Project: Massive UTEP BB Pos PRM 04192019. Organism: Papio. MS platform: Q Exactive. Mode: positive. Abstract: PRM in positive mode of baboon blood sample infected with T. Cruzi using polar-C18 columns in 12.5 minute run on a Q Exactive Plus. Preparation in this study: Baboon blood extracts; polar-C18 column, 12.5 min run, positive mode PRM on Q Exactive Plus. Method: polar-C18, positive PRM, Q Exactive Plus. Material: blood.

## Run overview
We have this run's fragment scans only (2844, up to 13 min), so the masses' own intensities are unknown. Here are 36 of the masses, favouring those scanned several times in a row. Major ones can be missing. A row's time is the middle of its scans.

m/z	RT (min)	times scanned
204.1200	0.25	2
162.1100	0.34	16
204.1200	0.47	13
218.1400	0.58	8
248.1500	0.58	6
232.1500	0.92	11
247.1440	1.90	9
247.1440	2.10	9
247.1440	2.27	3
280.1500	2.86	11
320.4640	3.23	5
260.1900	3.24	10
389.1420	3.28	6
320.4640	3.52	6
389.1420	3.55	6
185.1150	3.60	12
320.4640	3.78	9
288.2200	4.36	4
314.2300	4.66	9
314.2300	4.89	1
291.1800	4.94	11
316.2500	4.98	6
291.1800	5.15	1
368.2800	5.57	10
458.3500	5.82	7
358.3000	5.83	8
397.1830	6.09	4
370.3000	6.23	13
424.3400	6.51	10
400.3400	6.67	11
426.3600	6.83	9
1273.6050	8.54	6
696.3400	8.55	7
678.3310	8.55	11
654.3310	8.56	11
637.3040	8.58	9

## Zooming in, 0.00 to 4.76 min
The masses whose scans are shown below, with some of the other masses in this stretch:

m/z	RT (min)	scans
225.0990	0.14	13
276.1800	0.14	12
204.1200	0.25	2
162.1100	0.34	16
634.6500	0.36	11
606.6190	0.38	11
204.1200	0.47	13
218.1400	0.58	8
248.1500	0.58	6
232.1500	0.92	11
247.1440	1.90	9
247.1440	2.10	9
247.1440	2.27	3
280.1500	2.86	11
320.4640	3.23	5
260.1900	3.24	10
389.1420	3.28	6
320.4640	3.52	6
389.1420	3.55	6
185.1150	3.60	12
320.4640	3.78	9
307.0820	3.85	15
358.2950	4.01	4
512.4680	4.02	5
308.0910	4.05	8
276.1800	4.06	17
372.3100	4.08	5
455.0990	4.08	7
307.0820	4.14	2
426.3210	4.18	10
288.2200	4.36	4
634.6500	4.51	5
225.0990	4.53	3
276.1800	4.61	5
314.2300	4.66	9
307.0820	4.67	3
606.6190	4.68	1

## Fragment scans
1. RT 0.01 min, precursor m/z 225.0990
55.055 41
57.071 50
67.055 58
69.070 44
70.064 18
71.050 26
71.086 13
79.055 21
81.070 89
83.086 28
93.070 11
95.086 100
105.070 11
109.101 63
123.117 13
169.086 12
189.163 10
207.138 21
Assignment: Likely inorganic or metal-containing ion. A better scan would help confirm this. Estimated probability 0.78.

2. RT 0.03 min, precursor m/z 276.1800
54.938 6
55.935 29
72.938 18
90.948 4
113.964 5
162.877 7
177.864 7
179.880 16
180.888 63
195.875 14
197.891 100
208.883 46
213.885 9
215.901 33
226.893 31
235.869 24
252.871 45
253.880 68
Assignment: Likely inorganic or metal-containing ion. Estimated probability 0.80.

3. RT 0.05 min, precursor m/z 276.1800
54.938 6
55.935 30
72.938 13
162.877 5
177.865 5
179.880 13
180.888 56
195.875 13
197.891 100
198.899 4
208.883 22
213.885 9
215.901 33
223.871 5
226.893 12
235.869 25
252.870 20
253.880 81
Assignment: Likely inorganic or metal-containing ion. Estimated probability 0.80.

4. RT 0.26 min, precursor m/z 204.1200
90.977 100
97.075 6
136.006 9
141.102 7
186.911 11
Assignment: Likely inorganic or metal-containing ion. A better scan would help confirm this. Estimated probability 0.78.

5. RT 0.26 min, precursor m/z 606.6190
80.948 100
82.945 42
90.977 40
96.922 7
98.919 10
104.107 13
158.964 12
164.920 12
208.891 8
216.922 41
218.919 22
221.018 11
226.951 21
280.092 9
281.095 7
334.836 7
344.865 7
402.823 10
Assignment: Likely inorganic or metal-containing ion. Estimated probability 0.80.

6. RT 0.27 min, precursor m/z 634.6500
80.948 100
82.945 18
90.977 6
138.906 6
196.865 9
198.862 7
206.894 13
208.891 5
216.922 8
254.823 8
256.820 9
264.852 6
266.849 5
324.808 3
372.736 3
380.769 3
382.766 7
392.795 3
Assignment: Likely inorganic or metal-containing ion. Estimated probability 0.80.

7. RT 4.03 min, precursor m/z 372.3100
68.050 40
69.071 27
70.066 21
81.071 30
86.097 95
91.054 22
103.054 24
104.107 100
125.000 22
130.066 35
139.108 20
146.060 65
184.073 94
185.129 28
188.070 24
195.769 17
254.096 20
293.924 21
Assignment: Small ions: 130.066 C9H8N+, 104.107 C5H14NO+, 103.054 C8H7+, 91.054 C7H7+, 86.097 C5H12N+, 81.071 C6H9+, 70.066 C4H8N+, 69.071 C5H9+, 68.050 C4H6N+. Often a marker: 130.066 (indole methylene), 104.107 (choline), 91.054 (benzyl or tropylium); isomers are possible.

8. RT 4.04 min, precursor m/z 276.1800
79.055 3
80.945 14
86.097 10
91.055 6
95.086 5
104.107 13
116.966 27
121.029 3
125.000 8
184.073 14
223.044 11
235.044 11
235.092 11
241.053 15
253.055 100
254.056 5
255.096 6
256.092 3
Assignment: Small ions: 104.107 C5H14NO+, 95.086 C7H11+, 91.055 C7H7+, 86.097 C5H12N+.

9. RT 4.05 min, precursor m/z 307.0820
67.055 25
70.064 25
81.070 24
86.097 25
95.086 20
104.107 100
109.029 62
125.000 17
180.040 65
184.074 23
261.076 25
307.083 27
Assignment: Ion formula probably C16H11N4O3+. A better scan would help confirm this.

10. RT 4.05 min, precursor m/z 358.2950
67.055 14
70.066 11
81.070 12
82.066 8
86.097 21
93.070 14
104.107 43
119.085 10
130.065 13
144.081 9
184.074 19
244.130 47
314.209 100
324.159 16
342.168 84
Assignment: Ion formula probably C20H40NO4+. A better scan would help confirm this.

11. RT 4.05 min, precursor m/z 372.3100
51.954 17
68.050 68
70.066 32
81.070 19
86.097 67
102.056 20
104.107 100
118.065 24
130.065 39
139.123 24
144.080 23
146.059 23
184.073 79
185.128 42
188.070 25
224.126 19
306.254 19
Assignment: Small ions: 104.107 C5H14NO+, 102.056 C4H8NO2+, 86.097 C5H12N+, 81.070 C6H9+, 70.066 C4H8N+, 68.050 C4H6N+. Often a marker: 104.107 (choline), 70.066 (proline immonium); isomers are possible.

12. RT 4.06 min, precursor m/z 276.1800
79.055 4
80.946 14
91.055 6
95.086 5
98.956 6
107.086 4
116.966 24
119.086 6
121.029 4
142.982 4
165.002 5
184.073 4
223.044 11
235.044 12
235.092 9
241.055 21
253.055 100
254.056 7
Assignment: Ion formula probably C13H26NO5+. This spectrum alone may not be enough to confirm it. Some main peaks are unassigned, so the spectrum may be mixed.

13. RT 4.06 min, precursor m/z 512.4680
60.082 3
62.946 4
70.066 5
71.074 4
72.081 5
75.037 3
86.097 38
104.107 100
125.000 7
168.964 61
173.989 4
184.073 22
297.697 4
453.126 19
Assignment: Small ions: 104.107 C5H14NO+, 86.097 C5H12N+, 72.081 C4H10N+, 70.066 C4H8N+. Often a marker: 104.107 (choline); isomers are possible.

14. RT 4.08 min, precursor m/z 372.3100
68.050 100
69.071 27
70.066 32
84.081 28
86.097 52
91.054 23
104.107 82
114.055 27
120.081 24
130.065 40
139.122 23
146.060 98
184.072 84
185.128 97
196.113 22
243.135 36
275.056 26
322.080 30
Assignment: Small ions: 114.055 C5H8NO2+, 104.107 C5H14NO+, 91.054 C7H7+, 86.097 C5H12N+, 84.081 C5H10N+, 70.066 C4H8N+, 69.071 C5H9+, 68.050 C4H6N+. Often a marker: 104.107 (choline), 91.054 (benzyl or tropylium), 84.081 (lysine or pipecolate immonium); isomers are possible.

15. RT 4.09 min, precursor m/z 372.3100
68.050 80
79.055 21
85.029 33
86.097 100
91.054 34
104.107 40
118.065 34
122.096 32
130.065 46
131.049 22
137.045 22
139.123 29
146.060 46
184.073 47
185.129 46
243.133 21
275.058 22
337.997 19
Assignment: Small ions: 104.107 C5H14NO+, 91.054 C7H7+, 86.097 C5H12N+, 85.029 C4H5O2+, 79.055 C6H7+, 68.050 C4H6N+. Often a marker: 104.107 (choline), 91.054 (benzyl or tropylium); isomers are possible.

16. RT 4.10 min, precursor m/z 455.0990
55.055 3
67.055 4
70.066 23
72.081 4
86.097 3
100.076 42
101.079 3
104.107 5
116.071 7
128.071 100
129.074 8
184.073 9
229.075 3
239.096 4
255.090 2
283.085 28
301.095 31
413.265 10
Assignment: Small ions: 116.071 C5H10NO2+, 70.066 C4H8N+. Often a marker: 70.066 (proline immonium); isomers are possible.

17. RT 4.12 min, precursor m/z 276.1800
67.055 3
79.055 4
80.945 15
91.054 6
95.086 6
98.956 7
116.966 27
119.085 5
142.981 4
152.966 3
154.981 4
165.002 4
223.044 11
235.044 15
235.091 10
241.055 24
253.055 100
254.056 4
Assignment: Small ions: 95.086 C7H11+, 91.054 C7H7+.

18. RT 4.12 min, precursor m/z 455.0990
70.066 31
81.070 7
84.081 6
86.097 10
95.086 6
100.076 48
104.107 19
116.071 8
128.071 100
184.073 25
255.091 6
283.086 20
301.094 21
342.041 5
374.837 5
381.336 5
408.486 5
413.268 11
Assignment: Small ions: 116.071 C5H10NO2+, 104.107 C5H14NO+, 95.086 C7H11+, 86.097 C5H12N+, 84.081 C5H10N+, 81.070 C6H9+, 70.066 C4H8N+. Often a marker: 104.107 (choline), 70.066 (proline immonium); isomers are possible.

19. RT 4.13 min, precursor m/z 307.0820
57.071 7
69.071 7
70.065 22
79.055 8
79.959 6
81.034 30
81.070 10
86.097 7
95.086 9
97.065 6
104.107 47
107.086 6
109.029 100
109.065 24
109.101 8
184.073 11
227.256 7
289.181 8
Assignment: Small ions: 107.086 C8H11+, 104.107 C5H14NO+, 95.086 C7H11+, 86.097 C5H12N+, 81.070 C6H9+, 79.055 C6H7+, 70.065 C4H8N+, 69.071 C5H9+, 57.071 C4H9+. Often a marker: 104.107 (choline), 70.065 (proline immonium); isomers are possible.

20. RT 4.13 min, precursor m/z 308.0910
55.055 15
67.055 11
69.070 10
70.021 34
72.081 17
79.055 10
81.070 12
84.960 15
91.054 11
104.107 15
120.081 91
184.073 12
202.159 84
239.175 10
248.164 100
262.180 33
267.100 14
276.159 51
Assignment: Small ions: 120.081 C8H10N+, 104.107 C5H14NO+, 81.070 C6H9+, 79.055 C6H7+, 72.081 C4H10N+, 69.070 C5H9+, 67.055 C5H7+, 55.055 C4H7+. Often a marker: 120.081 (phenylalanine immonium), 104.107 (choline); isomers are possible.

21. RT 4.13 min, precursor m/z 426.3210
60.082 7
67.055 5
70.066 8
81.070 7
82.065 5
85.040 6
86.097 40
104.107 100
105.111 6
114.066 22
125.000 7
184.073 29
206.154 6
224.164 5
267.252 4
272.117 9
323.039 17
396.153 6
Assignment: Small ions: 104.107 C5H14NO+, 86.097 C5H12N+, 85.040 C3H5N2O+, 81.070 C6H9+, 70.066 C4H8N+, 60.082 C3H10N+. Often a marker: 104.107 (choline); isomers are possible.

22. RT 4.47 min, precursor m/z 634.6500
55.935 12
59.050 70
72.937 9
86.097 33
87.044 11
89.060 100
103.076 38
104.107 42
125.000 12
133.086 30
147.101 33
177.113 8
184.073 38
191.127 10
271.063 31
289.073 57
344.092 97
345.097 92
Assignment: Small ions: 104.107 C5H14NO+, 89.060 C4H9O2+, 87.044 C4H7O2+, 86.097 C5H12N+, 59.050 C3H7O+. Often a marker: 104.107 (choline), 89.060 (polyethylene glycol unit); isomers are possible.

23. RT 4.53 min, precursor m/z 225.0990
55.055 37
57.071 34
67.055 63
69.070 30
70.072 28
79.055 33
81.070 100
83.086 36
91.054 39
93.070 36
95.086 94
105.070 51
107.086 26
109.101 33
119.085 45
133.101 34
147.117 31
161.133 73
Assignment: Small ions: 109.101 C8H13+, 107.086 C8H11+, 105.070 C8H9+, 95.086 C7H11+, 93.070 C7H9+, 91.054 C7H7+, 83.086 C6H11+, 81.070 C6H9+, 79.055 C6H7+, 69.070 C5H9+, 67.055 C5H7+, 57.071 C4H9+, 55.055 C4H7+. Often a marker: 91.054 (benzyl or tropylium); isomers are possible.

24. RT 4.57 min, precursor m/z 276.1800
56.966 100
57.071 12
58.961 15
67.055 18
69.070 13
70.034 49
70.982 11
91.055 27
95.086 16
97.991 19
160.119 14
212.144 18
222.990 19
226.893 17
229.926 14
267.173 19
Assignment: Small ions: 95.086 C7H11+, 91.055 C7H7+, 69.070 C5H9+, 67.055 C5H7+, 57.071 C4H9+. Often a marker: 91.055 (benzyl or tropylium); isomers are possible.

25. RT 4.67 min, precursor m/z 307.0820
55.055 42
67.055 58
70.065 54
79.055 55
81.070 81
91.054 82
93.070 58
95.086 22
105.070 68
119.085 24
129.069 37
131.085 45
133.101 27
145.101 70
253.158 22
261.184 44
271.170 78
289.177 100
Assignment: Small ions: 133.101 C10H13+, 95.086 C7H11+, 93.070 C7H9+, 91.054 C7H7+, 81.070 C6H9+, 79.055 C6H7+, 70.065 C4H8N+, 67.055 C5H7+, 55.055 C4H7+. Often a marker: 91.054 (benzyl or tropylium), 70.065 (proline immonium); isomers are possible.

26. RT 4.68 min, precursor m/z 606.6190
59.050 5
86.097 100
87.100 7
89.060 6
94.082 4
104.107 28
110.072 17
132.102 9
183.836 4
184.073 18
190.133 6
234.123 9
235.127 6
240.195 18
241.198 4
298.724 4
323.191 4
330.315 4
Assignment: Tentative formulas, best first: C40H80NO2+ 0.71. Under C40H80NO2+: fragments: 330.315 C23H40N+, 240.195 C14H26NO2+, 132.102 C6H14NO2+, 104.107 C5H14NO+, 86.097 C5H12N+, 59.050 C3H7O+.

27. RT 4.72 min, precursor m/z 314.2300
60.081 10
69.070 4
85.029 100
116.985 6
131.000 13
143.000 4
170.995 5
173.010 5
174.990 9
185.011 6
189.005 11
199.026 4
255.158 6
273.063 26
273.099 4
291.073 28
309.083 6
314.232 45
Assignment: Ion formula probably C17H32NO4+. Estimated probability 0.78.
Assigned peaks: 60.081 C3H10N+; 85.029 C4H5O2+; 255.158 C14H23O4+; 314.232 C17H32NO4+ precursor

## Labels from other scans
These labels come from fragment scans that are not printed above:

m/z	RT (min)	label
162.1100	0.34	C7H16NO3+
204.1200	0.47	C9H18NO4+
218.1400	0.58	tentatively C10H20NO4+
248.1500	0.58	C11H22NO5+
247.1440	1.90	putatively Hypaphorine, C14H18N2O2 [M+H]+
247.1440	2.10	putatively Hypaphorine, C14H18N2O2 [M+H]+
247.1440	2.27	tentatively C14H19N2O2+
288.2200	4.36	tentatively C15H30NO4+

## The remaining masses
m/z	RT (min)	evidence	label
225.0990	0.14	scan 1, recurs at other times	probably an inorganic or metal-containing ion (perhaps background, or a peak's tail)
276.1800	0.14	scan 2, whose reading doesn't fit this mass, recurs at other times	no label (perhaps background, or a peak's tail)
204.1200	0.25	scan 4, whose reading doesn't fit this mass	no label
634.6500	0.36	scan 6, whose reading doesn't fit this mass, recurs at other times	no label (perhaps background, or a peak's tail)
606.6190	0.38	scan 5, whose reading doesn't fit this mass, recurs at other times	no label (perhaps background, or a peak's tail)
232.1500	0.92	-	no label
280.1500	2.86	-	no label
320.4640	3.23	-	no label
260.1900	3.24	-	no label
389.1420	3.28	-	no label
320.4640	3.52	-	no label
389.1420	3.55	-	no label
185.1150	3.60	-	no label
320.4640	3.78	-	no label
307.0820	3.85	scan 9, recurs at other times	tentatively C16H11N4O3+ (perhaps background, or a peak's tail)
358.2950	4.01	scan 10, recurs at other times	tentatively C20H40NO4+ (perhaps background, or a peak's tail)
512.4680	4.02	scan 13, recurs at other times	no label (perhaps background, or a peak's tail)
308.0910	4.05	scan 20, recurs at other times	no label (perhaps background, or a peak's tail)
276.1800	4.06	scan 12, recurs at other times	tentatively C13H26NO5+ (the spectrum may be mixed) (perhaps background, or a peak's tail)
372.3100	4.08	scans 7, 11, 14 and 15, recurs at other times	no label (perhaps background, or a peak's tail)
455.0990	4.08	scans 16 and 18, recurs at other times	no label (perhaps background, or a peak's tail)
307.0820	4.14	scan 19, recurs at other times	no label (perhaps background, or a peak's tail)
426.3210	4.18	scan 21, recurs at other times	no label (perhaps background, or a peak's tail)
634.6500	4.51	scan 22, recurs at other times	no label (perhaps background, or a peak's tail)
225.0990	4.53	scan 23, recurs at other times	no label (perhaps background, or a peak's tail)
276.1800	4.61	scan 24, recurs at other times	no label (perhaps background, or a peak's tail)
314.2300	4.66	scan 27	tentatively C17H32NO4+
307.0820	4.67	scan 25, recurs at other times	no label (perhaps background, or a peak's tail)
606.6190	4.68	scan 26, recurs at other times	no label (perhaps background, or a peak's tail)